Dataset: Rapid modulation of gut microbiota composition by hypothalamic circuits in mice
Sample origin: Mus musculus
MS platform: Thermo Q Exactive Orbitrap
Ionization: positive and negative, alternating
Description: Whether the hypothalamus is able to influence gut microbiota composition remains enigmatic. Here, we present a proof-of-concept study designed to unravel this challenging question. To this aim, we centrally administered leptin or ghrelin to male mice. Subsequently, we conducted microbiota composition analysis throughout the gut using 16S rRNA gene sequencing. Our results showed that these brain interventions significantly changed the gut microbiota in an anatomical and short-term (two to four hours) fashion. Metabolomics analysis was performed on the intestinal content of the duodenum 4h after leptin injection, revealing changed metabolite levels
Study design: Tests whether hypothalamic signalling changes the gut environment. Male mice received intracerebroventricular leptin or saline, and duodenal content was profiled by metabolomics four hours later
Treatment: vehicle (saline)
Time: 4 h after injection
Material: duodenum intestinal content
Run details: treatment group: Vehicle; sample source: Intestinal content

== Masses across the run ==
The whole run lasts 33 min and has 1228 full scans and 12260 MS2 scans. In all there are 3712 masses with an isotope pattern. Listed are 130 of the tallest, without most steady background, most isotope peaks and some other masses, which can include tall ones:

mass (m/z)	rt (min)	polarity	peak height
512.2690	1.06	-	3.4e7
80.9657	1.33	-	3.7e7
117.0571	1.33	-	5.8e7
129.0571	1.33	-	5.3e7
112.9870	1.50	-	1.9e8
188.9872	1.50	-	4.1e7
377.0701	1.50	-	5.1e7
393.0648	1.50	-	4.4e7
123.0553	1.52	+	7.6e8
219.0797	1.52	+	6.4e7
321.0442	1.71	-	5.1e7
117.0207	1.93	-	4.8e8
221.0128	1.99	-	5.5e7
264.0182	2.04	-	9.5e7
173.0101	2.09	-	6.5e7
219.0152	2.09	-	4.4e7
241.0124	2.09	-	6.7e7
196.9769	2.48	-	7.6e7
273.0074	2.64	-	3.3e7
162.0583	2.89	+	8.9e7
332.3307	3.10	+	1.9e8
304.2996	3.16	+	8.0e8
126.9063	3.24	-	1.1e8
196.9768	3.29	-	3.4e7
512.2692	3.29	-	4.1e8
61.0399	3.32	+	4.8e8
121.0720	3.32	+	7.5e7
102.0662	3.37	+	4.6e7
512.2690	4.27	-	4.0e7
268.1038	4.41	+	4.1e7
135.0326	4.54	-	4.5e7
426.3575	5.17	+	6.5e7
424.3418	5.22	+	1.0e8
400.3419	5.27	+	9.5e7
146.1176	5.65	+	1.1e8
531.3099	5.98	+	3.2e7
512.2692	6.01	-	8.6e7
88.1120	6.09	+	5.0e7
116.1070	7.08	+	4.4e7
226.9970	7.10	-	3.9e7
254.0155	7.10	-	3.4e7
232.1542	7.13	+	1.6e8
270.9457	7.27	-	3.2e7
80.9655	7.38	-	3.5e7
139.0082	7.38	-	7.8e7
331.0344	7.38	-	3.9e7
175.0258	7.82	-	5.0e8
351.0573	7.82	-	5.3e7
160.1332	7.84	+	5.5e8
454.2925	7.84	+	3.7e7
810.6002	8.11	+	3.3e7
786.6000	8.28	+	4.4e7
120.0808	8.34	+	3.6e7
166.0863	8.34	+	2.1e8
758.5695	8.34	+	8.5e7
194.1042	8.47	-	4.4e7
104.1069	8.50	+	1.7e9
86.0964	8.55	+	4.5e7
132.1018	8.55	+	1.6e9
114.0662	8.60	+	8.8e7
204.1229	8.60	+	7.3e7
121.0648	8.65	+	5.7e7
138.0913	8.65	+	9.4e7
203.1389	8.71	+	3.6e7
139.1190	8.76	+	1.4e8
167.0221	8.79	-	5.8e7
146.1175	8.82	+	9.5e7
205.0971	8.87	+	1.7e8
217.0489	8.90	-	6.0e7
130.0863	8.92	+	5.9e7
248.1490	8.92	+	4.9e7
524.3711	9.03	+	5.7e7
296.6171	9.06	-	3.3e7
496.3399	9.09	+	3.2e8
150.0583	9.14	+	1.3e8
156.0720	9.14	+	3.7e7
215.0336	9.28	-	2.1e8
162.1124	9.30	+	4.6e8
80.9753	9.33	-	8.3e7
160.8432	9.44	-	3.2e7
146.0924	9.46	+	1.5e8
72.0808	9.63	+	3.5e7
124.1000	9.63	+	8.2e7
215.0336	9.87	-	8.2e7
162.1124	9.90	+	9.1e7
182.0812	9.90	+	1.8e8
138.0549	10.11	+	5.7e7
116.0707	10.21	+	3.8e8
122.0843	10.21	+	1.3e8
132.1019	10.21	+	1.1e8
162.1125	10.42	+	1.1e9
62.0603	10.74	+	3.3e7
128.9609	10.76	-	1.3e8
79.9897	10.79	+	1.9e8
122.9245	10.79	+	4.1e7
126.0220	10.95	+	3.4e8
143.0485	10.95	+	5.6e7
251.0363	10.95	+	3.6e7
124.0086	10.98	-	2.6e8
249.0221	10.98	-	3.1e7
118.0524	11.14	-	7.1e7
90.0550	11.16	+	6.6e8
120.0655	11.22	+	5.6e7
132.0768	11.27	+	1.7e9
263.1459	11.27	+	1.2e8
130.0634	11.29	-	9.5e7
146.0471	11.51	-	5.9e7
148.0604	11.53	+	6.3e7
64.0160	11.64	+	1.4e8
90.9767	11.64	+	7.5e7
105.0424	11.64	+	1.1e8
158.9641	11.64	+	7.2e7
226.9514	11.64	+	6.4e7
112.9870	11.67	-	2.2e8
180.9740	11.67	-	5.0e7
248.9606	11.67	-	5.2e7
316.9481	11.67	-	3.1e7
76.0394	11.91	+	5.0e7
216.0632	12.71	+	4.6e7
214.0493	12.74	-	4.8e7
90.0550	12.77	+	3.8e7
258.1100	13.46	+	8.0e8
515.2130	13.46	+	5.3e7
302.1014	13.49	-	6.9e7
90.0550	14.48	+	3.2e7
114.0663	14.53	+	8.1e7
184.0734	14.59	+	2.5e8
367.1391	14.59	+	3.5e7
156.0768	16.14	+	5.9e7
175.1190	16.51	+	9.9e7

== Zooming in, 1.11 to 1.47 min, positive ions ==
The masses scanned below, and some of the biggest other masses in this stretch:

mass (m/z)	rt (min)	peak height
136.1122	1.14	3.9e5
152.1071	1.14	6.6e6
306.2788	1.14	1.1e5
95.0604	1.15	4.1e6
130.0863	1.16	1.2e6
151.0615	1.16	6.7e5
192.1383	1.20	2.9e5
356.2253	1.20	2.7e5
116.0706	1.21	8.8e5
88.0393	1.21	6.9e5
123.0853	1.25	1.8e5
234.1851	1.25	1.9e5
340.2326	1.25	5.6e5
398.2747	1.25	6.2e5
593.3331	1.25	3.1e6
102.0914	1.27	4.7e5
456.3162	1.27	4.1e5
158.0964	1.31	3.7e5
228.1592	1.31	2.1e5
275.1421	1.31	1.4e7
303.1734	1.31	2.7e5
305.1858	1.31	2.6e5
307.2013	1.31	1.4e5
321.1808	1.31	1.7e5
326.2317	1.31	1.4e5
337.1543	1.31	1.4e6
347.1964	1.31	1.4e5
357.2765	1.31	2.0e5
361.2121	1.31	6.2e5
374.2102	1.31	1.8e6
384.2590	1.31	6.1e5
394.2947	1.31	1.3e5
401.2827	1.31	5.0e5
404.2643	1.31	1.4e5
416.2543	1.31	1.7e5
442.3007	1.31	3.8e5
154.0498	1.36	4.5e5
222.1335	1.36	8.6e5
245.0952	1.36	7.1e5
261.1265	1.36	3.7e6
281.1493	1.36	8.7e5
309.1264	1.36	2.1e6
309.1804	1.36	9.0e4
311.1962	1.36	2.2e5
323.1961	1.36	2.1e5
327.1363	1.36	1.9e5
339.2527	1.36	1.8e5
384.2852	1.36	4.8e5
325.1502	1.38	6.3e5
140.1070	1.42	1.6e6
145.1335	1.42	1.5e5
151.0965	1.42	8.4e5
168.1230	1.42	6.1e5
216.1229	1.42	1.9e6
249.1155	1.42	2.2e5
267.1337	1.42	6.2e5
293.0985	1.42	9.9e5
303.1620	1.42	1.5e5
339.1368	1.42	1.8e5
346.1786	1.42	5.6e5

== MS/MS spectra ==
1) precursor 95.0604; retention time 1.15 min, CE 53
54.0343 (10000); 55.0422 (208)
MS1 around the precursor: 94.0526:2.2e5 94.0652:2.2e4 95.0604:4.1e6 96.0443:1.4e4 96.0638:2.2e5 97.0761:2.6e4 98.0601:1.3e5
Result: Ion formula C5H7N2+; adduct and structure open. (p = 1.00).
Peaks: 54.0343 = C3H4N+ (loss of C2H3N)

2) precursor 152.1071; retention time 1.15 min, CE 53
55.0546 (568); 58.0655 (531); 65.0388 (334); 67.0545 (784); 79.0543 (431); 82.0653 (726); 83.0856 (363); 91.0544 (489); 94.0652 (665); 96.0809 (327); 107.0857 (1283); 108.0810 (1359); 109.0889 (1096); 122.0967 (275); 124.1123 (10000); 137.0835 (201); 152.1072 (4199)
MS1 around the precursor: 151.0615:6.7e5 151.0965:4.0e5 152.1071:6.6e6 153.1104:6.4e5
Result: Ion formula C9H14NO+; adduct and structure open. (p = 0.99).
Peaks: 55.0546 = C4H7+ (loss of C5H7NO); 58.0655 = C3H8N+ (loss of C6H6O); 67.0545 = C5H7+ (loss of C4H7NO); 79.0543 = C6H7+ (loss of C3H7NO); 82.0653 = C5H8N+ (loss of C4H6O); 91.0544 = C7H7+ (loss of C2H7NO); 94.0652 = C6H8N+ (loss of C3H6O); 107.0857 = C8H11+ (loss of CH3NO); 108.0810 = C7H10N+ (loss of C2H4O); 124.1123 = C8H14N+ (loss of CO); 152.1072 = C9H14NO+ (precursor)

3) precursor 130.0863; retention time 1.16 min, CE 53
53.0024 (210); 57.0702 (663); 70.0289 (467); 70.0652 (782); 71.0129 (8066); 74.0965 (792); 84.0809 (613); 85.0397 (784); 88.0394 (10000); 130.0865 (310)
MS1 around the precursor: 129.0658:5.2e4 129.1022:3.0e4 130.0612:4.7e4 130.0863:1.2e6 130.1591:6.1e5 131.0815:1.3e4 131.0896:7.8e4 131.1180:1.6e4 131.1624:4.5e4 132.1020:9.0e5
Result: Ion formula C6H12NO2+; adduct and structure open. (p = 1.00).
Peaks: 57.0702 = C4H9+ (loss of C2H3NO2); 70.0289 = C3H4NO+ (loss of C3H8O); 70.0652 = C4H8N+ (loss of C2H4O2); 71.0129 = C3H3O2+ (loss of C3H9N); 74.0965 = C4H12N+ (loss of C2O2); 84.0809 = C5H10N+ (loss of CH2O2); 88.0394 = C3H6NO2+ (loss of C3H6); 130.0865 = C6H12NO2+ (precursor)

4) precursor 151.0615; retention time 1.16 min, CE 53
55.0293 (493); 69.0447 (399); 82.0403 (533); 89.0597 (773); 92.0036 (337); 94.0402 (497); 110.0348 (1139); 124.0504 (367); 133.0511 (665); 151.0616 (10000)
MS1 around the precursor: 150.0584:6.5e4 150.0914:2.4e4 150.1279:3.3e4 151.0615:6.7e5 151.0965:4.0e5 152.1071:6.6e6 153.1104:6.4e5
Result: Ion formula C6H7N4O+; adduct and structure open. (p = 1.00).
Peaks: 55.0293 = C2H3N2+ (loss of C4H4N2O); 69.0447 = C3H5N2+ (loss of C3H2N2O); 82.0403 = C3H4N3+ (loss of C3H3NO); 94.0402 = C4H4N3+ (loss of C2H3NO); 110.0348 = C4H4N3O+ (loss of C2H3N); 124.0504 = C5H6N3O+ (loss of HCN); 133.0511 = C6H5N4+ (loss of H2O); 151.0616 = C6H7N4O+ (precursor)

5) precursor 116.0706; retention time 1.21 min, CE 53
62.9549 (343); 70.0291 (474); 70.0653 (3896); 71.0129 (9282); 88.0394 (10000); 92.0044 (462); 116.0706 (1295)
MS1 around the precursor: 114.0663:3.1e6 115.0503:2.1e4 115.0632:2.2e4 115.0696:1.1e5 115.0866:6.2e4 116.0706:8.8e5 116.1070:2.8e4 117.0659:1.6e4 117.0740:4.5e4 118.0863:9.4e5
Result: C5H10NO2+; most likely C5H9NO2 as [M+H]+. No structure assigned. (p = 0.97).
Peaks: 70.0291 = C3H4NO+ (loss of C2H6O); 70.0653 = C4H8N+ (loss of CH2O2); 71.0129 = C3H3O2+ (loss of C2H7N); 88.0394 = C3H6NO2+ (loss of C2H4); 116.0706 = C5H10NO2+ (precursor)

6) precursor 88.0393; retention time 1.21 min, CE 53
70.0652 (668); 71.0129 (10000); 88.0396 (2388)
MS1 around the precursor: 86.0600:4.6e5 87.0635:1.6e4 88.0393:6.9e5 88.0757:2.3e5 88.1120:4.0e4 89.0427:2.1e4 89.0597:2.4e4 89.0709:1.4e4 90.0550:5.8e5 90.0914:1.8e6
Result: Ion formula C3H6NO2+; adduct and structure open. (p = 1.00).
Peaks: 71.0129 = C3H3O2+ (loss of NH3); 88.0396 = C3H6NO2+ (precursor)

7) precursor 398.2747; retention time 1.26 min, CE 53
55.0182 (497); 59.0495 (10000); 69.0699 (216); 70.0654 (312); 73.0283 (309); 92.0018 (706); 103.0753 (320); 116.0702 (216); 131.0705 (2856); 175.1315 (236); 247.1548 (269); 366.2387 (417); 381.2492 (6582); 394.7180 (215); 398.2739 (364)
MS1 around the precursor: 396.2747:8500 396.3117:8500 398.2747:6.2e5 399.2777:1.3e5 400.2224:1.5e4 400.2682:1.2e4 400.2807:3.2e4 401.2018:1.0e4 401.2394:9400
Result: C18H40NO8+; most likely C18H36O8 as [M+NH4]+. No structure assigned. (p = 0.94).
Structure candidates for C18H36O8 [M+NH4]+, most likely first: CC(O)COC(C)COC(C)COC(C)COC(C)COC(C)C(=O)O (in silico) 0.20; CC(O)COC(C)COC(C)COC(C)C(=O)OC(C)COC(C)CO 0.03; none of these 0.77
Peaks: 55.0182 = C3H3O+; 59.0495 = C3H7O+; 131.0705 = C6H11O3+; 381.2492 = C18H37O8+ (loss of NH3); 398.2739 = C18H40NO8+ (precursor)

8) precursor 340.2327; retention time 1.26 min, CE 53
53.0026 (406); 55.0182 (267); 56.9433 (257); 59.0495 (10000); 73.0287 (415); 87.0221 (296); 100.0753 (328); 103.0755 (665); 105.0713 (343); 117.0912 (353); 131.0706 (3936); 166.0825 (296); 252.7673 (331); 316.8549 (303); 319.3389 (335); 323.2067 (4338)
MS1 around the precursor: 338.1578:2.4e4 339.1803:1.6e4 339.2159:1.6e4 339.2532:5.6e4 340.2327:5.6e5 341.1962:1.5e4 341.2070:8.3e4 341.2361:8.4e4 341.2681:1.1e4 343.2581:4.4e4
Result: C15H34NO7+; most likely C15H30O7 as [M+NH4]+. No structure assigned. (p = 0.96).
Structure candidates for C15H30O7 [M+NH4]+, most likely first: CC(O)COC(C)COC(C)COC(C)COC(C)C(=O)O (in silico) 0.17; none of these 0.83
Peaks: 53.0026 = C3HO+; 59.0495 = C3H7O+; 73.0287 = C3H5O2+; 103.0755 = C5H11O2+; 131.0706 = C6H11O3+; 323.2067 = C15H31O7+ (loss of NH3)

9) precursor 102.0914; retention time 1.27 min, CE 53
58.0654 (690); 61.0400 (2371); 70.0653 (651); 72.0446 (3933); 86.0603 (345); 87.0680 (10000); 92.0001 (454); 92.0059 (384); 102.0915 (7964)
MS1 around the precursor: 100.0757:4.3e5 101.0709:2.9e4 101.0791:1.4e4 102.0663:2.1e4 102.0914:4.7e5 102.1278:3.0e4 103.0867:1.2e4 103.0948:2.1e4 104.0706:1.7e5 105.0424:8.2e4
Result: Ion formula C5H12NO+; adduct and structure open. (p = 0.96).
Peaks: 58.0654 = C3H8N+ (loss of C2H4O); 70.0653 = C4H8N+ (loss of CH4O); 72.0446 = C3H6NO+ (loss of C2H6); 102.0915 = C5H12NO+ (precursor)

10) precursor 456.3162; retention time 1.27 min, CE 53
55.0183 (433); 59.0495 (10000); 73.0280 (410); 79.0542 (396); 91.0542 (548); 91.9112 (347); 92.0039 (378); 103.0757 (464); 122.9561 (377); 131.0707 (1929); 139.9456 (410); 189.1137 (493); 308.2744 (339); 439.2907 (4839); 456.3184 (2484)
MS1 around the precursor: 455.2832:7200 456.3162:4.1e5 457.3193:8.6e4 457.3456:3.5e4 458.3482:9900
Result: Tentative composition C21H46NO9+. (p = 0.60).
Structure candidates for C21H42O9 [M+NH4]+, most likely first: CC(O)COC(C)COC(C)COC(C)COC(C)COC(C)COCCC(=O)O 0.07; CCCCOCCOCCOCCOCCOCCOCCOCCC(=O)OCC 0.04; none of these 0.89
Peaks: 55.0183 = C3H3O+; 59.0495 = C3H7O+; 73.0280 = C3H5O2+; 91.0542 = C7H7+; 103.0757 = C5H11O2+; 131.0707 = C6H11O3+; 439.2907 = C21H43O9+ (loss of NH3); 456.3184 = C21H46NO9+ (precursor)

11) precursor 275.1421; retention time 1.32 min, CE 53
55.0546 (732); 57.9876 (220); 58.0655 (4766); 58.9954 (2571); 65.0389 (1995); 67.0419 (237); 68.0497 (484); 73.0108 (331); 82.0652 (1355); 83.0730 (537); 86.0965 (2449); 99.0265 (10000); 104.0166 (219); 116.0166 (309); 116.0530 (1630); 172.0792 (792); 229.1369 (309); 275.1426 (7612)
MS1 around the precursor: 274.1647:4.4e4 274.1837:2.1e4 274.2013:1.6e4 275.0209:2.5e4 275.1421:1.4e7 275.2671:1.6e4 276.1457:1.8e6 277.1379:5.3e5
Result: C12H23N2O3S+; most likely C12H22N2O3S as [M+H]+. No structure assigned. (p = 0.87).
Structure candidates for C12H22N2O3S [M+H]+, most likely first: CCC(C)C(NC(=O)C1CSC(C)(C)N1)C(=O)O (in silico) 0.12; CC(C)CC(NC(=O)C1CSC(C)(C)N1)C(=O)O (in silico) 0.06; none of these 0.82
Peaks: 55.0546 = C4H7+; 58.0655 = C3H8N+; 58.9954 = C2H3S+; 65.0389 = C5H5+; 68.0497 = C4H6N+; 82.0652 = C5H8N+ (loss of C7H15NO3S); 86.0965 = C5H12N+ (loss of C7H11NO3S); 99.0265 = C5H7S+ (loss of C7H16N2O3); 116.0530 = C5H10NS+ (loss of C7H13NO3); 172.0792 = C8H14NOS+ (loss of C4H9NO2); 275.1426 = C12H23N2O3S+ (precursor)

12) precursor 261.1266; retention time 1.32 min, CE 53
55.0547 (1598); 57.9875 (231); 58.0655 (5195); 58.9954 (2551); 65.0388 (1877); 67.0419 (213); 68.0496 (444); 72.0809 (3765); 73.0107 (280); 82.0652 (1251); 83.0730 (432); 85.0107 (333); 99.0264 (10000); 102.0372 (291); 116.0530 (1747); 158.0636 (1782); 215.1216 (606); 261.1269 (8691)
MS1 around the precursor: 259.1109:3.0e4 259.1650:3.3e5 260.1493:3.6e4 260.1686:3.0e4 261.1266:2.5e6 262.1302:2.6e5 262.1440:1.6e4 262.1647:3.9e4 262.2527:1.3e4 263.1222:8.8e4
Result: C11H21N2O3S+; most likely C11H20N2O3S as [M+H]+. No structure assigned. (p = 0.86).
Structure candidates for C11H20N2O3S [M+H]+, most likely first: CC(C)C(NC(=O)C1CSC(C)(C)N1)C(=O)O (in silico) 0.19; none of these 0.81
Peaks: 55.0547 = C4H7+; 58.0655 = C3H8N+; 58.9954 = C2H3S+; 65.0388 = C5H5+ (loss of C6H16N2O3S); 68.0496 = C4H6N+ (loss of C7H15NO3S); 72.0809 = C4H10N+ (loss of C7H11NO3S); 82.0652 = C5H8N+ (loss of C6H13NO3S); 99.0264 = C5H7S+ (loss of C6H14N2O3); 116.0530 = C5H10NS+ (loss of C6H11NO3); 158.0636 = C7H12NOS+ (loss of C4H9NO2); 215.1216 = C10H19N2OS+ (loss of CH2O2); 261.1269 = C11H21N2O3S+ (precursor)

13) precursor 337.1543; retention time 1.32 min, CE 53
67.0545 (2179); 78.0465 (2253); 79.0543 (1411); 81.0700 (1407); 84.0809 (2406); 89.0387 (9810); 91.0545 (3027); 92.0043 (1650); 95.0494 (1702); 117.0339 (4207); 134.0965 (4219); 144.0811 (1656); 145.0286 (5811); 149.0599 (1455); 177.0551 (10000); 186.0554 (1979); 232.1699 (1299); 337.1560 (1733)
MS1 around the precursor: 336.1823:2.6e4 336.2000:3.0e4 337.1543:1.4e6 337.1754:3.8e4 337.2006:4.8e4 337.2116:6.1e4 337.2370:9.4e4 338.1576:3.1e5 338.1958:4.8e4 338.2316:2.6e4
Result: Tentatively COc1cc(C=CC(=O)NCCc2c[nH]c3ccccc23)ccc1O (C20H20N2O3, [M+H]+). (p = 0.67).
Structure candidates for C20H20N2O3 [M+H]+, most likely first: COc1cc(C=CC(=O)NCCc2c[nH]c3ccccc23)ccc1O 0.67; none of these 0.33
Peaks: 67.0545 = C5H7+; 78.0465 = C6H6+•; 79.0543 = C6H7+; 81.0700 = C6H9+; 84.0809 = C5H10N+; 89.0387 = C7H5+; 91.0545 = C7H7+; 95.0494 = C6H7O+; 117.0339 = C8H5O+; 134.0965 = C9H12N+; 144.0811 = C10H10N+ (loss of C10H11NO3); 145.0286 = C9H5O2+ (loss of C11H16N2O); 149.0599 = C9H9O2+ (loss of C11H12N2O); 177.0551 = C10H9O3+ (loss of C10H12N2); 186.0554 = C11H8NO2+ (loss of C9H13NO); 337.1560 = C20H21N2O3+ (precursor)

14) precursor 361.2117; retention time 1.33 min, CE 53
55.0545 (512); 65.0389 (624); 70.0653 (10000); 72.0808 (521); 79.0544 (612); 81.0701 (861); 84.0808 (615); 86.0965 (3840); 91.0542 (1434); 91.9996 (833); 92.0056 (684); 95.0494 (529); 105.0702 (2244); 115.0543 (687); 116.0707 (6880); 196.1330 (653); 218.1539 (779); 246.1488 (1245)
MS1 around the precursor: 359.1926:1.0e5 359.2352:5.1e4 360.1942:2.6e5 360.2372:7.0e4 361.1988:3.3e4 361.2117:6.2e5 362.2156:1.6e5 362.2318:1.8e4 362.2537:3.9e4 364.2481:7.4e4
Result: C20H29N2O4+; most likely C20H28N2O4 as [M+H]+. No structure assigned. (p = 0.92).
Peaks: 55.0545 = C4H7+; 65.0389 = C5H5+; 70.0653 = C4H8N+; 72.0808 = C4H10N+; 79.0544 = C6H7+; 81.0701 = C6H9+; 84.0808 = C5H10N+; 86.0965 = C5H12N+; 91.0542 = C7H7+; 95.0494 = C6H7O+; 105.0702 = C8H9+; 115.0543 = C9H7+; 116.0707 = C5H10NO2+; 196.1330 = C11H18NO2+ (loss of C9H11NO2); 218.1539 = C14H20NO+ (loss of C6H9NO3); 246.1488 = C15H20NO2+ (loss of C5H9NO2)

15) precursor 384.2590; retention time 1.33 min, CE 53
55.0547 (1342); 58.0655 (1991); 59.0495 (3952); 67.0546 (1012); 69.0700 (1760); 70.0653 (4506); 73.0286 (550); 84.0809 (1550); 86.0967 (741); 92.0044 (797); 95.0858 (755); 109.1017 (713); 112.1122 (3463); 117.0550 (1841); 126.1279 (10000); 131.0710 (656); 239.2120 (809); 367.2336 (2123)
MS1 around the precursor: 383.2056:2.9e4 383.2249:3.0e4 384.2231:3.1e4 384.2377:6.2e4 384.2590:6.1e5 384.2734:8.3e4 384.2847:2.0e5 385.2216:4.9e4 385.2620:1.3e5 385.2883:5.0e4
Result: Formula candidates: C17H38NO8+, score 0.89. Under C17H38NO8+: peaks explained: 367.2336 C17H35O8+, 131.0710 C6H11O3+, 117.0550 C5H9O3+, 109.1017 C8H13+, 95.0858 C7H11+, 73.0286 C3H5O2+, 69.0700 C5H9+, 67.0546 C5H7+, 59.0495 C3H7O+, 55.0547 C4H7+. Losses from the precursor: NH3 to 367.2336.

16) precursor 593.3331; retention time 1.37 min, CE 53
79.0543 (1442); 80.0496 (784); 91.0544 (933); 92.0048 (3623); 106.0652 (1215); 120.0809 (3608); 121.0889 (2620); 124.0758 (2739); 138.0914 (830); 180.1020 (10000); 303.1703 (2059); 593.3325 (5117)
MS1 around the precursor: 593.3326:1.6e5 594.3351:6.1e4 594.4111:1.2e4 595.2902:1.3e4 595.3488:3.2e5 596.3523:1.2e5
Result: Ion formula C33H45N4O6+; adduct and structure open. (p = 0.91).
Peaks: 79.0543 = C6H7+; 80.0496 = C5H6N+; 91.0544 = C7H7+; 106.0652 = C7H8N+; 120.0809 = C8H10N+; 121.0889 = C8H11N+•; 124.0758 = C7H10NO+; 138.0914 = C8H12NO+; 180.1020 = C10H14NO2+; 303.1703 = C17H23N2O3+; 593.3325 = C33H45N4O6+ (precursor)

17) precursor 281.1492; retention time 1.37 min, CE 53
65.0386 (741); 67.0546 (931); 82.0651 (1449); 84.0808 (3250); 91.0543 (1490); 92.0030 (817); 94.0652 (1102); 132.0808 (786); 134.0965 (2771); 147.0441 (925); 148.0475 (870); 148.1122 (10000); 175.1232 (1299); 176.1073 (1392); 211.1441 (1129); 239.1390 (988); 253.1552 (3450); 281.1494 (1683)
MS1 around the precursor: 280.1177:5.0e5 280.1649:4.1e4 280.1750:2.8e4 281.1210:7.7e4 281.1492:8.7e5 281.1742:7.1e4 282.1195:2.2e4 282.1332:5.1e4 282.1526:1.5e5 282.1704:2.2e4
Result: C14H21N2O4+; most likely C14H20N2O4 as [M+H]+. No structure assigned. This scan alone may not settle the call. (p = 0.77).
Structure candidates for C14H20N2O4 [M+H]+, most likely first: CC(=O)NC(CCCCn1c(C)ccc1C=O)C(=O)O (in silico) 0.12; none of these 0.88
Peaks: 65.0386 = C5H5+; 67.0546 = C5H7+; 82.0651 = C5H8N+ (loss of C9H13NO4); 84.0808 = C5H10N+ (loss of C9H11NO4); 91.0543 = C7H7+ (loss of C7H14N2O4); 94.0652 = C6H8N+ (loss of C8H13NO4); 132.0808 = C9H10N+ (loss of C5H11NO4); 134.0965 = C9H12N+ (loss of C5H9NO4); 147.0441 = C9H7O2+ (loss of C5H14N2O2); 148.1122 = C10H14N+ (loss of C4H7NO4); 175.1232 = C11H15N2+ (loss of C3H6O4); 176.1073 = C11H14NO+ (loss of C3H7NO3); 211.1441 = C11H19N2O2+ (loss of C3H2O2); 239.1390 = C12H19N2O3+ (loss of C2H2O); 253.1552 = C13H21N2O3+ (loss of CO); 281.1494 = C14H21N2O4+ (precursor)

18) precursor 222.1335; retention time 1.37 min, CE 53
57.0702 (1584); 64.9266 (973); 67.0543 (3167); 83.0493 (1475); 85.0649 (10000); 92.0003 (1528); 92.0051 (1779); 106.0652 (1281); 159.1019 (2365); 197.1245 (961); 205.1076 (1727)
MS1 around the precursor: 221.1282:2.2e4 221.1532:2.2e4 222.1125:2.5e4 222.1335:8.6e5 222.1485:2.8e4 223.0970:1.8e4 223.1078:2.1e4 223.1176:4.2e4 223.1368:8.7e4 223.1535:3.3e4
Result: Ion formula C9H20NO5+; adduct and structure open. (p = 0.99).
Peaks: 57.0702 = C4H9+ (loss of C5H11NO5); 67.0543 = C5H7+; 83.0493 = C5H7O+; 85.0649 = C5H9O+ (loss of C4H11NO4); 159.1019 = C8H15O3+ (loss of CH5NO2); 205.1076 = C9H17O5+ (loss of NH3)

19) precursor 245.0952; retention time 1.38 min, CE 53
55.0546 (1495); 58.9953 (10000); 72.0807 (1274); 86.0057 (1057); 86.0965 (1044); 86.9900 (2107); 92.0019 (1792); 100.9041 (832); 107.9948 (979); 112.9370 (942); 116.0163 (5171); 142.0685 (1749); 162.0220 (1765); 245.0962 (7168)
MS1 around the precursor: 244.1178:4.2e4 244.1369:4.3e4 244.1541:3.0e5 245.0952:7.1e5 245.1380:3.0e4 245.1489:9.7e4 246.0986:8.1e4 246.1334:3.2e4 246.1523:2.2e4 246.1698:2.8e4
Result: Tentative composition C10H17N2O3S+. (p = 0.59).
Structure candidates for C10H16N2O3S [M+H]+, most likely first: CCC(C)C1=NC(C(=O)NCC(=O)O)CS1 (in silico) 0.11; none of these 0.89
Peaks: 55.0546 = C4H7+ (loss of C6H10N2O3S); 58.9953 = C2H3S+ (loss of C8H14N2O3); 72.0807 = C4H10N+ (loss of C6H7NO3S); 86.0057 = C3H4NS+ (loss of C7H13NO3); 86.0965 = C5H12N+ (loss of C5H5NO3S); 86.9900 = C3H3OS+ (loss of C7H14N2O2); 116.0163 = C4H6NOS+ (loss of C6H11NO2); 142.0685 = C7H12NS+ (loss of C3H5NO3); 162.0220 = C5H8NO3S+ (loss of C5H9N); 245.0962 = C10H17N2O3S+ (precursor)

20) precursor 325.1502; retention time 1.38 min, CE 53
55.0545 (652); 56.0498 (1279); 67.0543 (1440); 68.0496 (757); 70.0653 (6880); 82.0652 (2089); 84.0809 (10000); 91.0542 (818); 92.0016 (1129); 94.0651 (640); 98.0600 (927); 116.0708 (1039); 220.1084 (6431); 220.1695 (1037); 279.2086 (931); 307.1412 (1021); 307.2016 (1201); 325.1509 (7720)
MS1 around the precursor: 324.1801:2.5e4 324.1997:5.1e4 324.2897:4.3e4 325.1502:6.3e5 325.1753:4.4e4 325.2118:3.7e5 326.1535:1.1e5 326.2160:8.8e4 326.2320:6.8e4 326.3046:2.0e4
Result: Formula candidates: C14H21N4O5+, score 0.75. Top candidate: [M+H]+ of C14H20N4O5. Under C14H21N4O5+: peaks explained: 307.1412 C14H19N4O4+, 220.1084 C11H14N3O2+, 116.0708 C5H10NO2+, 98.0600 C5H8NO+, 94.0651 C6H8N+, 91.0542 C7H7+, 84.0809 C5H10N+, 82.0652 C5H8N+, 70.0653 C4H8N+, 68.0496 C4H6N+, 67.0543 C5H7+, 56.0498 C3H6N+, 55.0545 C4H7+. Losses from the precursor: H2O to 307.1412.

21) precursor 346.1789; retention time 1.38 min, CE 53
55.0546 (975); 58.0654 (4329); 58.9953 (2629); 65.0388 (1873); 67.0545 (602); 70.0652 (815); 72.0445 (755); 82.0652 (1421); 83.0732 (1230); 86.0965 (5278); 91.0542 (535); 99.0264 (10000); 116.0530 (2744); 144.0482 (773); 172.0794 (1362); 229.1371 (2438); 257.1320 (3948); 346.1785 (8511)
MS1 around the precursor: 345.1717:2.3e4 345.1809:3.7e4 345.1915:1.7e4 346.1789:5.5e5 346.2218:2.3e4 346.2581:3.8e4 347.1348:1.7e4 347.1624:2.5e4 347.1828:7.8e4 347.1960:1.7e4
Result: Small ions: 91.0542 C7H7+, 86.0965 C5H12N+, 82.0652 C5H8N+, 72.0445 C3H6NO+, 70.0652 C4H8N+, 67.0545 C5H7+, 65.0388 C5H5+, 58.0654 C3H8N+, 55.0546 C4H7+. Commonly read as 86.0965 (leucine or isoleucine immonium), though other structures fit.

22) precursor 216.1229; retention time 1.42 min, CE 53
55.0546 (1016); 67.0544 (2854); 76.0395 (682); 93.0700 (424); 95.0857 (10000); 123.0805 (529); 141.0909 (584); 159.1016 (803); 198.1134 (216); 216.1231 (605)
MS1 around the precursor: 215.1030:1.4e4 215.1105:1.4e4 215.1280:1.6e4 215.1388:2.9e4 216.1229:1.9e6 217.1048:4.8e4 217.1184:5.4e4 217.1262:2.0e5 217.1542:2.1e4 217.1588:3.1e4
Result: Level 3: related to *N=CC(=O)O with * = one 8:1 acyl chain, with +H2O (+18.0106 Da). Ion formula C10H18NO4+. Reads as water added: a hydrated form, or a less dehydrated ion of the same compound. The scaffold is a hypothesis.
Peaks: 55.0546 = C4H7+ (loss of C6H11NO4); 67.0544 = C5H7+ (loss of C5H11NO4); 76.0395 = C2H6NO2+ (loss of C8H12O2); 93.0700 = C7H9+ (loss of C3H9NO4); 95.0857 = C7H11+ (loss of C3H7NO4); 123.0805 = C8H11O+ (loss of C2H7NO3); 141.0909 = C8H13O2+ (loss of C2H5NO2); 198.1134 = C10H16NO3+ (loss of H2O); 216.1231 = C10H18NO4+ (precursor)

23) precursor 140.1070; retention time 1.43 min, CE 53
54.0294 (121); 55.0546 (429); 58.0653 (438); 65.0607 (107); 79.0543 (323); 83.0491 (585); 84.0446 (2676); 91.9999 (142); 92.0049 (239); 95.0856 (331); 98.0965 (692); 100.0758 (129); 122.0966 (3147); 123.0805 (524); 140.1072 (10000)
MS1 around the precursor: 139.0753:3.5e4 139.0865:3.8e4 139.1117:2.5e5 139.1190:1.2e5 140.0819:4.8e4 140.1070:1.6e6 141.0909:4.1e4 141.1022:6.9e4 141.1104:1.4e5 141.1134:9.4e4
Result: C8H14NO+; most likely C8H13NO as [M+H]+. No structure assigned. (p = 0.97).
Structure candidates for C8H13NO [M+H]+, most likely first: 5-imino-3,3-dimethylcyclohexan-1-one, CC1(C)CC(=N)CC(=O)C1 0.23; CC1=NC(C)(C)CC(=O)C1 (in silico) 0.06; 4,4-dimethyl-3,5-dihydro-1H-azepin-2-one, CC1(C)CC=CNC(=O)C1 0.03; none of these 0.68
Peaks: 55.0546 = C4H7+ (loss of C4H7NO); 58.0653 = C3H8N+ (loss of C5H6O); 79.0543 = C6H7+ (loss of C2H7NO); 83.0491 = C5H7O+ (loss of C3H7N); 84.0446 = C4H6NO+ (loss of C4H8); 95.0856 = C7H11+ (loss of CH3NO); 98.0965 = C6H12N+ (loss of C2H2O); 100.0758 = C5H10NO+ (loss of C3H4); 122.0966 = C8H12N+ (loss of H2O); 123.0805 = C8H11O+ (loss of NH3); 140.1072 = C8H14NO+ (precursor)

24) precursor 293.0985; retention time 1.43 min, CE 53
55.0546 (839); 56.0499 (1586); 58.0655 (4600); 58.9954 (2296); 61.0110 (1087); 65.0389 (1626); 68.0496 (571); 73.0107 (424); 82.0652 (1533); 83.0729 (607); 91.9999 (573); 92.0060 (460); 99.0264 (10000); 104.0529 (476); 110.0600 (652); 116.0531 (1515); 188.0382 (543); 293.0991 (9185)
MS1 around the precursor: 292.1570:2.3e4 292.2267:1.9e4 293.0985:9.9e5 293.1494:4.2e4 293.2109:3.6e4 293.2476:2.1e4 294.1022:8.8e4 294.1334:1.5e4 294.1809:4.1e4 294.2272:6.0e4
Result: Tentative composition C11H21N2O3S2+. (p = 0.56).
Structure candidates for C11H20N2O3S2 [M+H]+, most likely first: CSCCC(NC(=O)C1CSC(C)(C)N1)C(=O)O (in silico) 0.16; none of these 0.84
Peaks: 55.0546 = C4H7+; 56.0499 = C3H6N+; 58.0655 = C3H8N+; 58.9954 = C2H3S+; 61.0110 = C2H5S+; 65.0389 = C5H5+; 68.0496 = C4H6N+; 73.0107 = C3H5S+; 82.0652 = C5H8N+; 99.0264 = C5H7S+ (loss of C6H14N2O3S); 104.0529 = C4H10NS+ (loss of C7H11NO3S); 110.0600 = C6H8NO+ (loss of C5H13NO2S2); 116.0531 = C5H10NS+ (loss of C6H11NO3S); 188.0382 = C7H10NO3S+ (loss of C4H11NS); 293.0991 = C11H21N2O3S2+ (precursor)

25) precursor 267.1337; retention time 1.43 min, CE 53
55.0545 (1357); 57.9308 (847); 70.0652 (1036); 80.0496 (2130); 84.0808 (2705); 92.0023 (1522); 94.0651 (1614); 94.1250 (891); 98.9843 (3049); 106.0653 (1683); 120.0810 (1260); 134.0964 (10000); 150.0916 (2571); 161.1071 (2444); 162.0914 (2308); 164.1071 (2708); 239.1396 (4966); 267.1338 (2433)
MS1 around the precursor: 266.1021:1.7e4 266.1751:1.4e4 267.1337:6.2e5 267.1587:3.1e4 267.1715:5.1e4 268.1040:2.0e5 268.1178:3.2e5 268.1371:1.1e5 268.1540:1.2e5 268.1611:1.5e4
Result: Tentative composition C13H19N2O4+. (p = 0.53).
Structure candidates for C13H18N2O4 [M+H]+, most likely first: CC(=O)NC(CCCCn1cccc1C=O)C(=O)O (in silico) 0.20; none of these 0.80
Peaks: 55.0545 = C4H7+; 70.0652 = C4H8N+ (loss of C9H11NO4); 80.0496 = C5H6N+ (loss of C8H13NO4); 84.0808 = C5H10N+ (loss of C8H9NO4); 94.0651 = C6H8N+ (loss of C7H11NO4); 106.0653 = C7H8N+ (loss of C6H11NO4); 120.0810 = C8H10N+ (loss of C5H9NO4); 134.0964 = C9H12N+ (loss of C4H7NO4); 150.0916 = C9H12NO+ (loss of C4H7NO3); 161.1071 = C10H13N2+ (loss of C3H6O4); 162.0914 = C10H12NO+ (loss of C3H7NO3); 164.1071 = C10H14NO+ (loss of C3H5NO3); 239.1396 = C12H19N2O3+ (loss of CO); 267.1338 = C13H19N2O4+ (precursor)

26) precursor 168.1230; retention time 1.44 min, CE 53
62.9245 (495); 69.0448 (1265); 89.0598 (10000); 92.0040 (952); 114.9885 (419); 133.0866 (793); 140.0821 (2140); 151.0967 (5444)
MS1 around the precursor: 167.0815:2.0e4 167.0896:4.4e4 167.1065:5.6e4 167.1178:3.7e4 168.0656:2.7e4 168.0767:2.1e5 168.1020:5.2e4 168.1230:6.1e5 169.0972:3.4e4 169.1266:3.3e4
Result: [M+NH4]+ of C6H14O4, probably Triethylene glycol, OCCOCCOCCO. (p = 0.80).
Structure candidates for C6H14O4 [M+NH4]+, most likely first: Triethylene glycol, OCCOCCOCCO 0.80; none of these 0.20
Peaks: 89.0598 = C4H9O2+; 133.0866 = C6H13O3+ (loss of H2O + NH3); 151.0967 = C6H15O4+ (loss of NH3)

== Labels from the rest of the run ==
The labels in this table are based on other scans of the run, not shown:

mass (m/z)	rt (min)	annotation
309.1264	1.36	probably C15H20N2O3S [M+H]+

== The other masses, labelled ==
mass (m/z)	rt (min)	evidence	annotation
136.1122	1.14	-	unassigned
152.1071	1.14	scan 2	C9H14NO+
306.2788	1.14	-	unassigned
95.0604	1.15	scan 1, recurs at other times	C5H7N2+ (perhaps background, or a peak's tail)
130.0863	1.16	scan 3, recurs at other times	C6H12NO2+ (perhaps background, or a peak's tail)
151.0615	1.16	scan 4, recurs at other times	C6H7N4O+ (perhaps background, or a peak's tail)
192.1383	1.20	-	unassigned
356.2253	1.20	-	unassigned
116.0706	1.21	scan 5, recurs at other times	probably C5H9NO2 [M+H]+ (perhaps background, or a peak's tail)
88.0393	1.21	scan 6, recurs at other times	C3H6NO2+ (perhaps background, or a peak's tail)
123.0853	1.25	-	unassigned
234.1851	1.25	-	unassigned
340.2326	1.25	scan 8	probably C15H30O7 [M+NH4]+
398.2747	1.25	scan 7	probably C18H36O8 [M+NH4]+
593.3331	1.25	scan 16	C33H45N4O6+
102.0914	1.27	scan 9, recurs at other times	C5H12NO+ (perhaps background, or a peak's tail)
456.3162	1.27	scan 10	tentatively C21H46NO9+
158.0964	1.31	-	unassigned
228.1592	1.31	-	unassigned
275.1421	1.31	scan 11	probably C12H22N2O3S [M+H]+
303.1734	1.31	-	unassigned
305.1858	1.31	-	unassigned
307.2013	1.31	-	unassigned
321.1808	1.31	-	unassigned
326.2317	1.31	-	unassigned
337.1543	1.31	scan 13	tentatively COc1cc(C=CC(=O)NCCc2c[nH]c3ccccc23)ccc1O, C20H20N2O3 [M+H]+
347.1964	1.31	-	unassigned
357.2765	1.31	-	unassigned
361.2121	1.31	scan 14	probably C20H28N2O4 [M+H]+
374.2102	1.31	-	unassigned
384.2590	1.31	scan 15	unassigned
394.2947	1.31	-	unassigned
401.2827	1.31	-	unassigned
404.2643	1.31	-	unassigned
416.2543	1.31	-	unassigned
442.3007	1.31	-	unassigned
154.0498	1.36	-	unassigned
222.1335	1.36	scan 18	C9H20NO5+
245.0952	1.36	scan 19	tentatively C10H17N2O3S+
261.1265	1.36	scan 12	probably C11H20N2O3S [M+H]+
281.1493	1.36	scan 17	probably C14H20N2O4 [M+H]+
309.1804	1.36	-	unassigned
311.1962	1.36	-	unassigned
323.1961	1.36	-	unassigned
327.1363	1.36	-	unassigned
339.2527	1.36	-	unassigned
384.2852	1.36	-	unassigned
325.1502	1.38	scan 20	unassigned
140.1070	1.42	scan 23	probably C8H13NO [M+H]+
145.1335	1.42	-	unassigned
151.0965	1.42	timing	probably [M+H]+ of the molecule that gives 168.1230 (likely Triethylene glycol), usually a lab contaminant
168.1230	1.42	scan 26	likely Triethylene glycol, C6H14O4 [M+NH4]+, usually a lab contaminant
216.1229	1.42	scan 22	C10H18NO4+
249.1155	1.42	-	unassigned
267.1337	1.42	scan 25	tentatively C13H19N2O4+
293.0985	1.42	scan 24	tentatively C11H21N2O3S2+
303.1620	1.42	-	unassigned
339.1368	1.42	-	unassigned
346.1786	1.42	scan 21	unassigned

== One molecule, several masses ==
- At 1.42 min, 2 masses probably come from one molecule, likely Triethylene glycol (C6H14O4), usually a lab contaminant: 168.1230 [M+NH4]+ and 151.0965 [M+H]+.